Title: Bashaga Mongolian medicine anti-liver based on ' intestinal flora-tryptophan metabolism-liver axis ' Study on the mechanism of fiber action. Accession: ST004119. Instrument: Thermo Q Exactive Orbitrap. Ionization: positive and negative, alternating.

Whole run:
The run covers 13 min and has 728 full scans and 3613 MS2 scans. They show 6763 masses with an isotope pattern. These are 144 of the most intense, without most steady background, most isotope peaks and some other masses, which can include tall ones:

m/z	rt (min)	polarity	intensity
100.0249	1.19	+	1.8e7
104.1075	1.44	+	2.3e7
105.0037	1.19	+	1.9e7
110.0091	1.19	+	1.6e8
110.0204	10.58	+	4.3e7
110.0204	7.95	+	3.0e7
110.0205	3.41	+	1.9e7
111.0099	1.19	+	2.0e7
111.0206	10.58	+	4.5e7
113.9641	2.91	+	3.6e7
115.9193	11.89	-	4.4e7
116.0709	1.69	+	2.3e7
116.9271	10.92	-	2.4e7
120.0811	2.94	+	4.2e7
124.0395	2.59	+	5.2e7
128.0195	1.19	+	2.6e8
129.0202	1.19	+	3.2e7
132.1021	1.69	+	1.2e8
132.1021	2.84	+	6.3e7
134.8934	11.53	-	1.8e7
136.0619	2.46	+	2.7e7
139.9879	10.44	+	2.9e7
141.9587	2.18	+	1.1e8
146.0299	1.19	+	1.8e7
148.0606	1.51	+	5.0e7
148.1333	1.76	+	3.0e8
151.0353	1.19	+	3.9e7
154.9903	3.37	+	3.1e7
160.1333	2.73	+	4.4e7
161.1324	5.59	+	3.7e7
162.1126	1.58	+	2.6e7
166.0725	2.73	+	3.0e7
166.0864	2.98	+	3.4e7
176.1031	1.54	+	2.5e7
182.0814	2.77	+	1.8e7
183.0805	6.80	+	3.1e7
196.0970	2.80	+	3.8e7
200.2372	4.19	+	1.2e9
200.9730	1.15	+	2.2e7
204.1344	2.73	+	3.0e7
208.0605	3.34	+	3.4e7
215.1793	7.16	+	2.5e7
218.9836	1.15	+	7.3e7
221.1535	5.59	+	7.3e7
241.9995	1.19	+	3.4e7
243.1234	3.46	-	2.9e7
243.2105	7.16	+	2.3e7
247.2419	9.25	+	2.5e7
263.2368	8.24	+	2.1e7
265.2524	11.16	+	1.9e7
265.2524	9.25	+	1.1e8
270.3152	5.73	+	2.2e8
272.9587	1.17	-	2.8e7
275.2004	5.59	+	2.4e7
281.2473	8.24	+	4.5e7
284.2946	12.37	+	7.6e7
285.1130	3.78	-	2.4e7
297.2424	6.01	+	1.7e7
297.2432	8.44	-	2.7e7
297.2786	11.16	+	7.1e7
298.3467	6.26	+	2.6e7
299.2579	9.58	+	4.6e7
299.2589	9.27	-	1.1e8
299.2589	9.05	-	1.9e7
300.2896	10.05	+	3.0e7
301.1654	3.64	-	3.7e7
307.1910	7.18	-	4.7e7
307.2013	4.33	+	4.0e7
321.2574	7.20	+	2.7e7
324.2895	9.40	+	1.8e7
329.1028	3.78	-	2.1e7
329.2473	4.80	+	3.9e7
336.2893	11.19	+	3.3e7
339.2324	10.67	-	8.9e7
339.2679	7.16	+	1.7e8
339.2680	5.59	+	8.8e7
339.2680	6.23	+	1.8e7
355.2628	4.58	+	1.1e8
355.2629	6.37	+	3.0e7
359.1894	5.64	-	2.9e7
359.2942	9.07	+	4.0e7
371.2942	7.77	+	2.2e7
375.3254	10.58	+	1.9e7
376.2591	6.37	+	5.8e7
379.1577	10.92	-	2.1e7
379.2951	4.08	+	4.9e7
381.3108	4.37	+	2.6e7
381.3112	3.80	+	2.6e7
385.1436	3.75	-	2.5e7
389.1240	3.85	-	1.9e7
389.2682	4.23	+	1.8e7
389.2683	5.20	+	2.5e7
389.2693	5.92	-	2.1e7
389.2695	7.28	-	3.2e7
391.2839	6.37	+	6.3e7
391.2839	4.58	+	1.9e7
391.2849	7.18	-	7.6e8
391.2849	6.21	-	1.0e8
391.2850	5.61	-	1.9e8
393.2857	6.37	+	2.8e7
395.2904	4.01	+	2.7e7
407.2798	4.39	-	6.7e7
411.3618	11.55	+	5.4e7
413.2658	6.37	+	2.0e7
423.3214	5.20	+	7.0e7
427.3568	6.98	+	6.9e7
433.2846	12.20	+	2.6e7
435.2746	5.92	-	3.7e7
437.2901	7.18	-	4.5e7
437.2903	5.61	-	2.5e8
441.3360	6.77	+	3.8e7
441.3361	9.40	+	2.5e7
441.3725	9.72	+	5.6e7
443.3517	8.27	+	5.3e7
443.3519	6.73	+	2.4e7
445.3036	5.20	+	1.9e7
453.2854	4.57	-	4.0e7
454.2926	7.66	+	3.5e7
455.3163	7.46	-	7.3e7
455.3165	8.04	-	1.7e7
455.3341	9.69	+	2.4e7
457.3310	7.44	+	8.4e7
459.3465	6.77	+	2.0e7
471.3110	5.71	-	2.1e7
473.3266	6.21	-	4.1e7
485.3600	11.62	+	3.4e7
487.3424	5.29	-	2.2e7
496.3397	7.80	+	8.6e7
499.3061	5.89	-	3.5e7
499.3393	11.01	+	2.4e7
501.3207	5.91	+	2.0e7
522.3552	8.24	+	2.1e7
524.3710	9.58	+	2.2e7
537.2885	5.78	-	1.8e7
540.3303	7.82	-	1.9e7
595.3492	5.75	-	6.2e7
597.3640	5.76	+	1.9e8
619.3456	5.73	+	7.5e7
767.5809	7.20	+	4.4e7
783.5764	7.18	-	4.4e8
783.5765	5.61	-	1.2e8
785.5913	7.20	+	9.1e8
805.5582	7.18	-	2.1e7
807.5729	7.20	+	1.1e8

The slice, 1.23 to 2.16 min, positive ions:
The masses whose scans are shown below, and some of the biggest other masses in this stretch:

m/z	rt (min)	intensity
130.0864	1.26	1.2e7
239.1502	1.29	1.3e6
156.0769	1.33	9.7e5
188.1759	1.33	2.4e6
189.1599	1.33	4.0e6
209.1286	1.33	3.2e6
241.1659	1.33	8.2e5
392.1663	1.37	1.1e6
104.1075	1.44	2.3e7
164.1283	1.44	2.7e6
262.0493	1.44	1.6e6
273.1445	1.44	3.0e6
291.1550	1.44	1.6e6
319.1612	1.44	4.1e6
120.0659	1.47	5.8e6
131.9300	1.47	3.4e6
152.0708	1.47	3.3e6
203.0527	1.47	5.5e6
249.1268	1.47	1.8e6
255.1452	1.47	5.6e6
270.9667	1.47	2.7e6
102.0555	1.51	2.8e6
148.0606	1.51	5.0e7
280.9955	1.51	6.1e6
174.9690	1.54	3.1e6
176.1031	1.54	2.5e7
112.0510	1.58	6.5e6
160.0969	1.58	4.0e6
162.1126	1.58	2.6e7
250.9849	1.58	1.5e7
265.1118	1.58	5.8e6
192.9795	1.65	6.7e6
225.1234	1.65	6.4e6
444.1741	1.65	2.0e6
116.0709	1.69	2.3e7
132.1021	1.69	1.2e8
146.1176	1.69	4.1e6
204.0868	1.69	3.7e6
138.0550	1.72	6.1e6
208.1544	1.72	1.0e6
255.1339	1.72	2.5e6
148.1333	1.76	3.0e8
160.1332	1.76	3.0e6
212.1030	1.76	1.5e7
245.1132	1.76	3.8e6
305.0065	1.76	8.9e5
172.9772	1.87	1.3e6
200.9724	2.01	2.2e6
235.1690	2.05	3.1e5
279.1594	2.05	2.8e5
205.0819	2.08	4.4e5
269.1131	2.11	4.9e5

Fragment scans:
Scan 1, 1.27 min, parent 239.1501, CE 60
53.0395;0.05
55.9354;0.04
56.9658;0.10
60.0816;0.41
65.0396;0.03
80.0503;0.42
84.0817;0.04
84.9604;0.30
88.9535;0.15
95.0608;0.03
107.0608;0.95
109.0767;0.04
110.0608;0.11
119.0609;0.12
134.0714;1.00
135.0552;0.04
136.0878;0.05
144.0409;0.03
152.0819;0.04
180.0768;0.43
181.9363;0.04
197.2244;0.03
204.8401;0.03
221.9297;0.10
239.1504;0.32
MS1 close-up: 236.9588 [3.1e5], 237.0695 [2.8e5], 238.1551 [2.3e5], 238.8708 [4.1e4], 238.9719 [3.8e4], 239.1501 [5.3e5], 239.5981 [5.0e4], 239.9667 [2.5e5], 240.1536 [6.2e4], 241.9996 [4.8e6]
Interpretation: Ion formula C11H19N4O2+; adduct and structure open. Estimated probability 0.93. Likely class: Carboxylic acids and derivatives.
Fragment ions: 53.0395: C4H5+; 60.0816: C3H10N+; 80.0503: C5H6N+; 107.0608: C6H7N2+; 109.0767: C6H9N2+; 110.0608: C6H8NO+; 119.0609: C7H7N2+; 134.0714: C7H8N3+; 136.0878: C7H10N3+; 180.0768: C8H10N3O2+ loss of C3H9N; 239.1504: C11H19N4O2+ precursor

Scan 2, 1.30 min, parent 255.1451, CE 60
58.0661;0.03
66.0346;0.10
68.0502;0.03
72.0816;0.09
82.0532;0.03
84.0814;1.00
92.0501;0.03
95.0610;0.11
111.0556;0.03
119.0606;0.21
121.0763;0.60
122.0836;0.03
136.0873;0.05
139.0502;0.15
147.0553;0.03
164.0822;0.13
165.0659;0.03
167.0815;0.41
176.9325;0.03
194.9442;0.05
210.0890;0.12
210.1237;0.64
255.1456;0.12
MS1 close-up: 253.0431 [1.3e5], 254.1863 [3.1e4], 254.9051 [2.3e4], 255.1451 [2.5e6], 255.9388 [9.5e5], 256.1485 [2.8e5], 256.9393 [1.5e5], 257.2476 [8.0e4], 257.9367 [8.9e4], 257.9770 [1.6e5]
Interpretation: Ion formula C11H19N4O3+; adduct and structure open. Estimated probability 0.91. Likely class: Carboxylic acids and derivatives.
Fragment ions: 66.0346: C4H4N+; 72.0816: C4H10N+; 84.0814: C5H10N+; 95.0610: C5H7N2+; 119.0606: C7H7N2+; 121.0763: C7H9N2+; 136.0873: C7H10N3+; 139.0502: C6H7N2O2+; 164.0822: C8H10N3O+ loss of C3H9NO2; 167.0815: C8H11N2O2+ loss of C3H8N2O; 210.0890: C9H12N3O3+ loss of C2H7N; 210.1237: C10H16N3O2+ loss of CH3NO; 255.1456: C11H19N4O3+ precursor

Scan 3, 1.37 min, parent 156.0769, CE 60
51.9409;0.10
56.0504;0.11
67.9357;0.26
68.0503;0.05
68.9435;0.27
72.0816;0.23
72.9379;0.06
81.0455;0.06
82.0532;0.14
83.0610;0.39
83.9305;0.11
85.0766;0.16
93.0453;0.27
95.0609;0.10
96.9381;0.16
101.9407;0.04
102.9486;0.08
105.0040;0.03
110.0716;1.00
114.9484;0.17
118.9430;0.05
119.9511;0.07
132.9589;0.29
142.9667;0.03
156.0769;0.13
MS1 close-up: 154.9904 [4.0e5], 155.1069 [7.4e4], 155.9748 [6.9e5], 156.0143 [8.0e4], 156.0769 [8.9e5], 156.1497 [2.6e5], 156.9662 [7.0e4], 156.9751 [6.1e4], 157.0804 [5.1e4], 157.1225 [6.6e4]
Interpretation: C6H10N3O2+; most likely C6H9N3O2 as [M+H]+. No structure assigned. Estimated probability 0.76. The spectrum may be mixed.
Ranked candidates for C6H9N3O2 [M+H]+: histidine, NC(Cc1c[nH]cn1)C(=O)O 38%; 3-Imidazolyl-alanine, NC(Cc1ncc[nH]1)C(=O)O 4%; none of these 58%
Fragment ions: 56.0504: C3H6N+; 68.0503: C4H6N+ loss of C2H4N2O2; 72.0816: C4H10N+ loss of C2N2O2; 81.0455: C4H5N2+ loss of C2H5NO2; 83.0610: C4H7N2+ loss of C2H3NO2; 85.0766: C4H9N2+ loss of C2HNO2; 93.0453: C5H5N2+ loss of CH5NO2; 95.0609: C5H7N2+ loss of CH3NO2; 110.0716: C5H8N3+ loss of CH2O2; 156.0769: C6H10N3O2+ precursor

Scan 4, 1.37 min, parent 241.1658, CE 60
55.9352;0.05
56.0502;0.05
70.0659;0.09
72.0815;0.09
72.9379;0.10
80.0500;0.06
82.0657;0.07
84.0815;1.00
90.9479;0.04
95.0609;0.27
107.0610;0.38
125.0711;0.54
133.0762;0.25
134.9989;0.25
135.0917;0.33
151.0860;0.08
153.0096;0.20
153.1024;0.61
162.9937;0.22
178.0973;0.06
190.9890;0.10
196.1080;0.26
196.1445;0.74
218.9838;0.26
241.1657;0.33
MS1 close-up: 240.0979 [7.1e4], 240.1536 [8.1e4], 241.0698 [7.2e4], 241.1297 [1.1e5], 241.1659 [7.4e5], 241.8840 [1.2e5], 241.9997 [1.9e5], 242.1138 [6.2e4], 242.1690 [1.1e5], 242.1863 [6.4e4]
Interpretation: Mass differences fit CH3NO to 196.1445, C2H7N to 196.1080. Low-mass fragments fit 133.0762 C8H9N2+, 125.0711 C6H9N2O+, 107.0610 C6H7N2+, 95.0609 C5H7N2+, 84.0815 C5H10N+, 82.0657 C5H8N+, 80.0500 C5H6N+, 72.0815 C4H10N+, 70.0659 C4H8N+. Formula: undetermined. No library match.

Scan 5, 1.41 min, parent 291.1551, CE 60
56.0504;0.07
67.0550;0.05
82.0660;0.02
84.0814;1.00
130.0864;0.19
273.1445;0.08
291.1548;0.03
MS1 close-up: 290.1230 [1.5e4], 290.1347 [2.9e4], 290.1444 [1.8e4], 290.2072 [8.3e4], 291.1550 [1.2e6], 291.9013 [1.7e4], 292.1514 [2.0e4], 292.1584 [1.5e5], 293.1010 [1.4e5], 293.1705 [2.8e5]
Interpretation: Ion formula C12H23N2O6+; adduct and structure open. Estimated probability 0.99. Likely class: Carboxylic acids and derivatives.
Fragment ions: 56.0504: C3H6N+; 67.0550: C5H7+; 84.0814: C5H10N+; 130.0864: C6H12NO2+; 291.1548: C12H23N2O6+ precursor

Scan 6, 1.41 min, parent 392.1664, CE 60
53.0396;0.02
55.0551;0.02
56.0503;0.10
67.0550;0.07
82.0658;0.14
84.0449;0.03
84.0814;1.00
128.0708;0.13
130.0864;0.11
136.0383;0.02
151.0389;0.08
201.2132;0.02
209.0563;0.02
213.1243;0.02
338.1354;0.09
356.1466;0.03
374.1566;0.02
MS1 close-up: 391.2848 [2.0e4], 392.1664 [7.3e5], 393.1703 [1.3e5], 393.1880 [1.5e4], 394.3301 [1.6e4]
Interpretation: Level 4: C15H25N3O9 | [M+H]+.
Fragment ions: 56.0503: C3H6N+; 67.0550: C5H7+; 82.0658: C5H8N+; 84.0814: C5H10N+; 128.0708: C6H10NO2+; 130.0864: C6H12NO2+; 151.0389: C8H7O3+; 338.1354: C15H20N3O6+ loss of 3 H2O

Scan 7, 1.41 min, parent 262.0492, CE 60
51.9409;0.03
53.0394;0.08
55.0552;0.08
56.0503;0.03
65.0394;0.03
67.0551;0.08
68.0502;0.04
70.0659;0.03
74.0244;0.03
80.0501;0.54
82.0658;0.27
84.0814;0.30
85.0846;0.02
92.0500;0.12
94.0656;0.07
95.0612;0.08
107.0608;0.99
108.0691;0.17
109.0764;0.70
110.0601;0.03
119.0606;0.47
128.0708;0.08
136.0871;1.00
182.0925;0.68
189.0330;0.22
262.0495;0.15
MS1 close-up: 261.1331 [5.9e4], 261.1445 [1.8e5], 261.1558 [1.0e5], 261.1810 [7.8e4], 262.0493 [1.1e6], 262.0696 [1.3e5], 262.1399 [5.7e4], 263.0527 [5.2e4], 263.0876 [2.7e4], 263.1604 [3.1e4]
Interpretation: C8H12N3O5S+; most likely C8H11N3O5S as [M+H]+. No structure assigned. Estimated probability 0.91.
Fragment ions: 53.0394: C4H5+; 55.0552: C4H7+; 67.0551: C5H7+; 80.0501: C5H6N+; 82.0658: C5H8N+; 84.0814: C5H10N+; 92.0500: C6H6N+; 94.0656: C6H8N+; 95.0612: C5H7N2+; 107.0608: C6H7N2+; 108.0691: C6H8N2+•; 109.0764: C6H9N2+; 119.0606: C7H7N2+; 128.0708: C6H10NO2+; 136.0871: C7H10N3+; 182.0925: C8H12N3O2+ loss of SO3; 189.0330: C6H9N2O3S+ loss of C2H3NO2; 262.0495: C8H12N3O5S+ precursor

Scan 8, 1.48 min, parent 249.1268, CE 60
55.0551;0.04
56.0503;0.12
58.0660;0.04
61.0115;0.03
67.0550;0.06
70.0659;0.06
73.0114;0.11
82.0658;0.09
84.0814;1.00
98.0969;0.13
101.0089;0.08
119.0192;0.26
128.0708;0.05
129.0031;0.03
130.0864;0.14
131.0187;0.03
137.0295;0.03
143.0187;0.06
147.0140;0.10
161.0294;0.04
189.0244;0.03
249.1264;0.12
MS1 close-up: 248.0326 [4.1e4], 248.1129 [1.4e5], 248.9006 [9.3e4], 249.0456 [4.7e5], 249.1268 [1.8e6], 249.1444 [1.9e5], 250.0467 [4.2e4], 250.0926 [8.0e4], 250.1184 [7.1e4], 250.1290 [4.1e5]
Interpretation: Ranked ion formulas (unconfirmed): C10H21N2O3S+ 0.56. The first would be C10H20N2O3S as [M+H]+. If C10H21N2O3S+: assigned product ions: 130.0864 C6H12NO2+, 128.0708 C6H10NO2+, 98.0969 C6H12N+, 84.0814 C5H10N+, 82.0658 C5H8N+, 73.0114 C3H5S+, 70.0659 C4H8N+, 67.0550 C5H7+, 56.0503 C3H6N+. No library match.

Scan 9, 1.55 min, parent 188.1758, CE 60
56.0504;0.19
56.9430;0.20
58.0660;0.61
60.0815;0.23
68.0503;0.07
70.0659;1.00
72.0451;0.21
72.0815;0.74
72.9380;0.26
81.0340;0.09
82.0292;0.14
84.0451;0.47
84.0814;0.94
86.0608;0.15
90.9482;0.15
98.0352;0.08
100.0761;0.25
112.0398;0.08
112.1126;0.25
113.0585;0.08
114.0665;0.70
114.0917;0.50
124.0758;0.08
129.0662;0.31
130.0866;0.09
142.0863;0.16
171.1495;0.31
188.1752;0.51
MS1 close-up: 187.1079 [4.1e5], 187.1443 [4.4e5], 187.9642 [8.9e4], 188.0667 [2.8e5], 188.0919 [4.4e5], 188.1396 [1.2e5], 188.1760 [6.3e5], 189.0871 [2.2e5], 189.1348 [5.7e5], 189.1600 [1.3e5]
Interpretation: C9H22N3O+; most likely C9H21N3O as [M+H]+. No structure assigned. Estimated probability 0.82. Likely class: Carboximidic acids and derivatives. The spectrum may be mixed.
Ranked candidates for C9H21N3O [M+H]+: N8-Acetylspermidine, CC(=O)NCCCCNCCCN 13%; N1-Acetylspermidine, CC(=O)NCCCNCCCCN 9%; none of these 78%
Fragment ions: 56.0504: C3H6N+; 58.0660: C3H8N+; 60.0815: C3H10N+; 68.0503: C4H6N+; 70.0659: C4H8N+; 72.0451: C3H6NO+; 72.0815: C4H10N+; 81.0340: C5H5O+; 82.0292: C4H4NO+; 84.0451: C4H6NO+; 84.0814: C5H10N+; 86.0608: C4H8NO+; 100.0761: C5H10NO+ loss of C4H12N2; 112.1126: C7H14N+ loss of C2H8N2O; 114.0917: C6H12NO+ loss of C3H10N2; 171.1495: C9H19N2O+ loss of NH3; 188.1752: C9H22N3O+ precursor

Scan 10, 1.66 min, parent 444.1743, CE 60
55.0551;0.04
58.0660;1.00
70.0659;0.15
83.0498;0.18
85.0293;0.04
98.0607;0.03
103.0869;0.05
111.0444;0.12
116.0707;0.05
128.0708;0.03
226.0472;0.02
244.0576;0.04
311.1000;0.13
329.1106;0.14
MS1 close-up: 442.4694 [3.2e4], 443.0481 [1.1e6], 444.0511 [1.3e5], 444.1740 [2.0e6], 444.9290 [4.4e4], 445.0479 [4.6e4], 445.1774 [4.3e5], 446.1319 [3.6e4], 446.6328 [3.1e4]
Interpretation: Low-mass fragments fit 116.0707 C5H10NO2+, 111.0444 C6H7O2+, 83.0498 C5H7O+, 70.0659 C4H8N+. Formula: undetermined. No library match.

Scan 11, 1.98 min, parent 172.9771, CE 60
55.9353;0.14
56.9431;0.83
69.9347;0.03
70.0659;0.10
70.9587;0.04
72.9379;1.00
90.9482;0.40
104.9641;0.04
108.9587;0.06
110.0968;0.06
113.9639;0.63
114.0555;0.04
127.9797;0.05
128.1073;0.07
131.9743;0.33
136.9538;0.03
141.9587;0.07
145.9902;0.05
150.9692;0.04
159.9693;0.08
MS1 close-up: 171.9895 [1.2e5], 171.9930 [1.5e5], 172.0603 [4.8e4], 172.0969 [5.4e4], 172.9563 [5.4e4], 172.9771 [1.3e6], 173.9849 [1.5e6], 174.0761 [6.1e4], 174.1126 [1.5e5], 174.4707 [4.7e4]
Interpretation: Reads as inorganic or metal-containing ion. Estimated probability 0.80.

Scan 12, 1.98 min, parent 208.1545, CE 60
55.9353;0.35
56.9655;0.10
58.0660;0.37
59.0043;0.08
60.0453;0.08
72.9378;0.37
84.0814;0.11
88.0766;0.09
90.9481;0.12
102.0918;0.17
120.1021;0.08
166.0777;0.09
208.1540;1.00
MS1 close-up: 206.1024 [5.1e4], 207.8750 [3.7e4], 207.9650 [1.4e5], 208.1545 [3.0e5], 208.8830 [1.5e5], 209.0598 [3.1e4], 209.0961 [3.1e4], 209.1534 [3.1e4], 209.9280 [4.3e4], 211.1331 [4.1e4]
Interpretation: Ion formula C9H22NO4+; adduct and structure open. The spectrum may be mixed.

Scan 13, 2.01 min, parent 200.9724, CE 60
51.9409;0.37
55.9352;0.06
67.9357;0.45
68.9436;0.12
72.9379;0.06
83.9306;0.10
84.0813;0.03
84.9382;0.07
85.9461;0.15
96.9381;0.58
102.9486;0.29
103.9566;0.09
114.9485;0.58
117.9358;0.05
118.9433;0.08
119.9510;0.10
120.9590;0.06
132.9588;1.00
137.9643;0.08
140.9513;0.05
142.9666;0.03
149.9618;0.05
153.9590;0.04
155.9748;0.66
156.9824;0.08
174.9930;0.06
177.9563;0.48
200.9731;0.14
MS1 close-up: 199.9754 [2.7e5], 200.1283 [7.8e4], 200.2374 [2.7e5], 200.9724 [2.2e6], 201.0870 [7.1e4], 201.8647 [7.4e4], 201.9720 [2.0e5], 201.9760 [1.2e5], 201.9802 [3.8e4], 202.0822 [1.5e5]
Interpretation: Reads as inorganic or metal-containing ion. Estimated probability 0.80.

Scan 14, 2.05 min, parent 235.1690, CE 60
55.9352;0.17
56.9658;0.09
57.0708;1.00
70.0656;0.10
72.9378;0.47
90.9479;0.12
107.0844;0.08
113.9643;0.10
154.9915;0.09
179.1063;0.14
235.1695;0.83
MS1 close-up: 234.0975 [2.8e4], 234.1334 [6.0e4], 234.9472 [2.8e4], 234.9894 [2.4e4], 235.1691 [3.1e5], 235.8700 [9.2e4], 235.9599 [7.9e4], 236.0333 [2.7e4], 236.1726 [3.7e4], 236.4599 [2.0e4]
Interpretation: Mass differences fit C4H8 to 179.1063. Low-mass fragments fit 70.0656 C4H8N+. Formula: undetermined. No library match.

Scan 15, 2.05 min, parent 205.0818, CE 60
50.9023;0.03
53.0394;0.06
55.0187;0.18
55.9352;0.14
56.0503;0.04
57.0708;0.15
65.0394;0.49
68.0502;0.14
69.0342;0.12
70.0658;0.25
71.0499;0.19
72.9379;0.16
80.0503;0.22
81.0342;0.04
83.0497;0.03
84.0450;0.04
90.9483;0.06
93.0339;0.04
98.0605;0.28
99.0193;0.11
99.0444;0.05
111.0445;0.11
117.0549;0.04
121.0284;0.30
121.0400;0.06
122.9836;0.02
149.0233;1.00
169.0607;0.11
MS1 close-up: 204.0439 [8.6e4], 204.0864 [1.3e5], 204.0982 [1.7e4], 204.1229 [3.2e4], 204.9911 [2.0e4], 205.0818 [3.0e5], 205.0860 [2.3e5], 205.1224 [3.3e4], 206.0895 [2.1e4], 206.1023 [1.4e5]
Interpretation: Best ion formula, uncertain: C7H13N2O5+. The call may need more than this one scan. Estimated probability 0.67.
Ranked candidates for C7H12N2O5 [M+H]+: Glutamylglycine, NC(CCC(=O)NCC(=O)O)C(=O)O 49%; none of these 51%
Fragment ions: 53.0394: C4H5+; 55.0187: C3H3O+; 56.0503: C3H6N+; 57.0708: C4H9+; 65.0394: C5H5+; 68.0502: C4H6N+; 69.0342: C4H5O+; 70.0658: C4H8N+; 71.0499: C4H7O+; 80.0503: C5H6N+; 81.0342: C5H5O+; 84.0450: C4H6NO+; 98.0605: C5H8NO+; 99.0193: C3H3N2O2+; 99.0444: C5H7O2+; 111.0445: C6H7O2+ loss of CH6N2O3; 121.0400: C6H5N2O+; 169.0607: C7H9N2O3+ loss of 2 H2O

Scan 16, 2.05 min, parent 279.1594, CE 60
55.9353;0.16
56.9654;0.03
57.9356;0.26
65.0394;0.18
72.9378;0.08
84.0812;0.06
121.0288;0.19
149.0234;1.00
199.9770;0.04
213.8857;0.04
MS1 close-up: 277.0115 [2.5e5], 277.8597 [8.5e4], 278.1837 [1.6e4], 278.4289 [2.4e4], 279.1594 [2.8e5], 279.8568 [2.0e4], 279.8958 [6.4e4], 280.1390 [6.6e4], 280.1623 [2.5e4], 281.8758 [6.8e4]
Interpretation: Tentatively Dibutyl phthalate, CCCCOC(=O)c1ccccc1C(=O)OCCCC or a related isomer (C16H22O4, [M+H]+). Estimated probability 0.53. Likely class: Benzene and substituted derivatives.
Ranked candidates for C16H22O4 [M+H]+: Dibutyl phthalate, CCCCOC(=O)c1ccccc1C(=O)OCCCC 48%; Diisobutyl phthalate, CC(C)COC(=O)c1ccccc1C(=O)OCC(C)C 11%; 2-Methyl butyl propyl phthalate, CCCOC(=O)c1ccccc1C(=O)OCC(C)CC 5%; Octyl hydrogen phthalate, CCCCCCCCOC(=O)c1ccccc1C(=O)O 4%; Butyl isobutyl phthalate, CCCCOC(=O)c1ccccc1C(=O)OCC(C)C 3%; none of these 29%
Fragment ions: 65.0394: C5H5+; 121.0288: C7H5O2+; 149.0234: C8H5O3+

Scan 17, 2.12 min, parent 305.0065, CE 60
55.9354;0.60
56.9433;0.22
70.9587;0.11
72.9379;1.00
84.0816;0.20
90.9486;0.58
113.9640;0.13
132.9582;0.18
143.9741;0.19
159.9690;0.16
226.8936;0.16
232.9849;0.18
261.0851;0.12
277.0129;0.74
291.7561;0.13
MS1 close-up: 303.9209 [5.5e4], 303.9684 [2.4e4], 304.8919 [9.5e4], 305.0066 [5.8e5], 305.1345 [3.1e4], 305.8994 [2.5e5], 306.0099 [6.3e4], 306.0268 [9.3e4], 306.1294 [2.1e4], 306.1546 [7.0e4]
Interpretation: Reads as inorganic or metal-containing ion. Estimated probability 0.80.

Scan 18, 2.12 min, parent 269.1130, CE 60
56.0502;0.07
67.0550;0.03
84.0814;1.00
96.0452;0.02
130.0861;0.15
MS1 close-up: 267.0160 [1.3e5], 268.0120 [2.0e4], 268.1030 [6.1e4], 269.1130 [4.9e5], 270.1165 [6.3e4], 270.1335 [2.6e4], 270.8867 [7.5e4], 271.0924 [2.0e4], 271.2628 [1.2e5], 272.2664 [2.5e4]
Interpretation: C12H17N2O5+; most likely C12H16N2O5 as [M+H]+. No structure assigned. Estimated probability 0.88. Likely class: Carboxylic acids and derivatives.
Ranked candidates for C12H16N2O5 [M+H]+: NC(CCCCn1cc(C(=O)O)ccc1=O)C(=O)O 25%; NC(CCCCn1c(C(=O)O)cccc1=O)C(=O)O (in silico) 3%; none of these 72%
Fragment ions: 56.0502: C3H6N+; 84.0814: C5H10N+; 130.0861: C6H12NO2+

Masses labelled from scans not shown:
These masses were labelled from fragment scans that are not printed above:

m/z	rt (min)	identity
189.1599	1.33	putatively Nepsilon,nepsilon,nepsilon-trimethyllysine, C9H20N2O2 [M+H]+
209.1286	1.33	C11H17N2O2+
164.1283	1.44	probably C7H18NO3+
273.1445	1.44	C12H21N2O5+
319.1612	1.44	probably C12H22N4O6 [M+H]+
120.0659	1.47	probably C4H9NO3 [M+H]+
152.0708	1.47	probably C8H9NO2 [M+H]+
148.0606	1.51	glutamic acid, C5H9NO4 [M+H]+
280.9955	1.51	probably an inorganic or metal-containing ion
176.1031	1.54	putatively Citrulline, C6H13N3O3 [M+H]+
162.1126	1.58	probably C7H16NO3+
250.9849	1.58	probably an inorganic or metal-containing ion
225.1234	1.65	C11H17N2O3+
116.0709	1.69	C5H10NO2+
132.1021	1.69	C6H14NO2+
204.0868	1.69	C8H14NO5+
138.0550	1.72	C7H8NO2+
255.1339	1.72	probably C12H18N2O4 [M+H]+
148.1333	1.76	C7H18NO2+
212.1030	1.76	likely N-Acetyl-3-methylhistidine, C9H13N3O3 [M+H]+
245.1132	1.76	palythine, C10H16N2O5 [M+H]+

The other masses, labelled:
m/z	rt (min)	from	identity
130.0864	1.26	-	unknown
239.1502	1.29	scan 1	C11H19N4O2+
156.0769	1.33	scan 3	probably C6H9N3O2 [M+H]+ (the spectrum may be mixed)
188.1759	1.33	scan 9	probably C9H21N3O [M+H]+ (the spectrum may be mixed)
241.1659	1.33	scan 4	unknown
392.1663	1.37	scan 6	probably C15H25N3O9 [M+H]+
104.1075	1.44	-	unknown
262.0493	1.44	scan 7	probably C8H11N3O5S [M+H]+
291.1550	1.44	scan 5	C12H23N2O6+
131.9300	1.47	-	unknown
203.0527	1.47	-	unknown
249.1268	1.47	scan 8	unknown
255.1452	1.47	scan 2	C11H19N4O3+
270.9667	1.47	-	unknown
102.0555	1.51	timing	probably [M+H-H2O]+ of the molecule that gives 120.0659 (C4H9NO3)
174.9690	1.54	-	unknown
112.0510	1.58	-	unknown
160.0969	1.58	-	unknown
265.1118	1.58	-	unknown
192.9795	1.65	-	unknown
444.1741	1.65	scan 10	unknown
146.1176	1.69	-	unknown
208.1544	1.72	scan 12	probably C9H22NO4+ (the spectrum may be mixed)
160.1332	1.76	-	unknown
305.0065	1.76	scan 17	probably an inorganic or metal-containing ion
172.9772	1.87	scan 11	probably an inorganic or metal-containing ion
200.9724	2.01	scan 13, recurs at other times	probably an inorganic or metal-containing ion (perhaps background, or a peak's tail)
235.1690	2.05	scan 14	unknown
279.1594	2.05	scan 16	tentatively Dibutyl phthalate or an isomer, C16H22O4 [M+H]+, usually a lab contaminant
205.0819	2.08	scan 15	tentatively C7H13N2O5+
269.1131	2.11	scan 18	probably C12H16N2O5 [M+H]+

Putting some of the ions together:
- At 1.47 min, 2 masses probably come from one molecule, C4H9NO3: 120.0659 [M+H]+ and 102.0555 [M+H-H2O]+.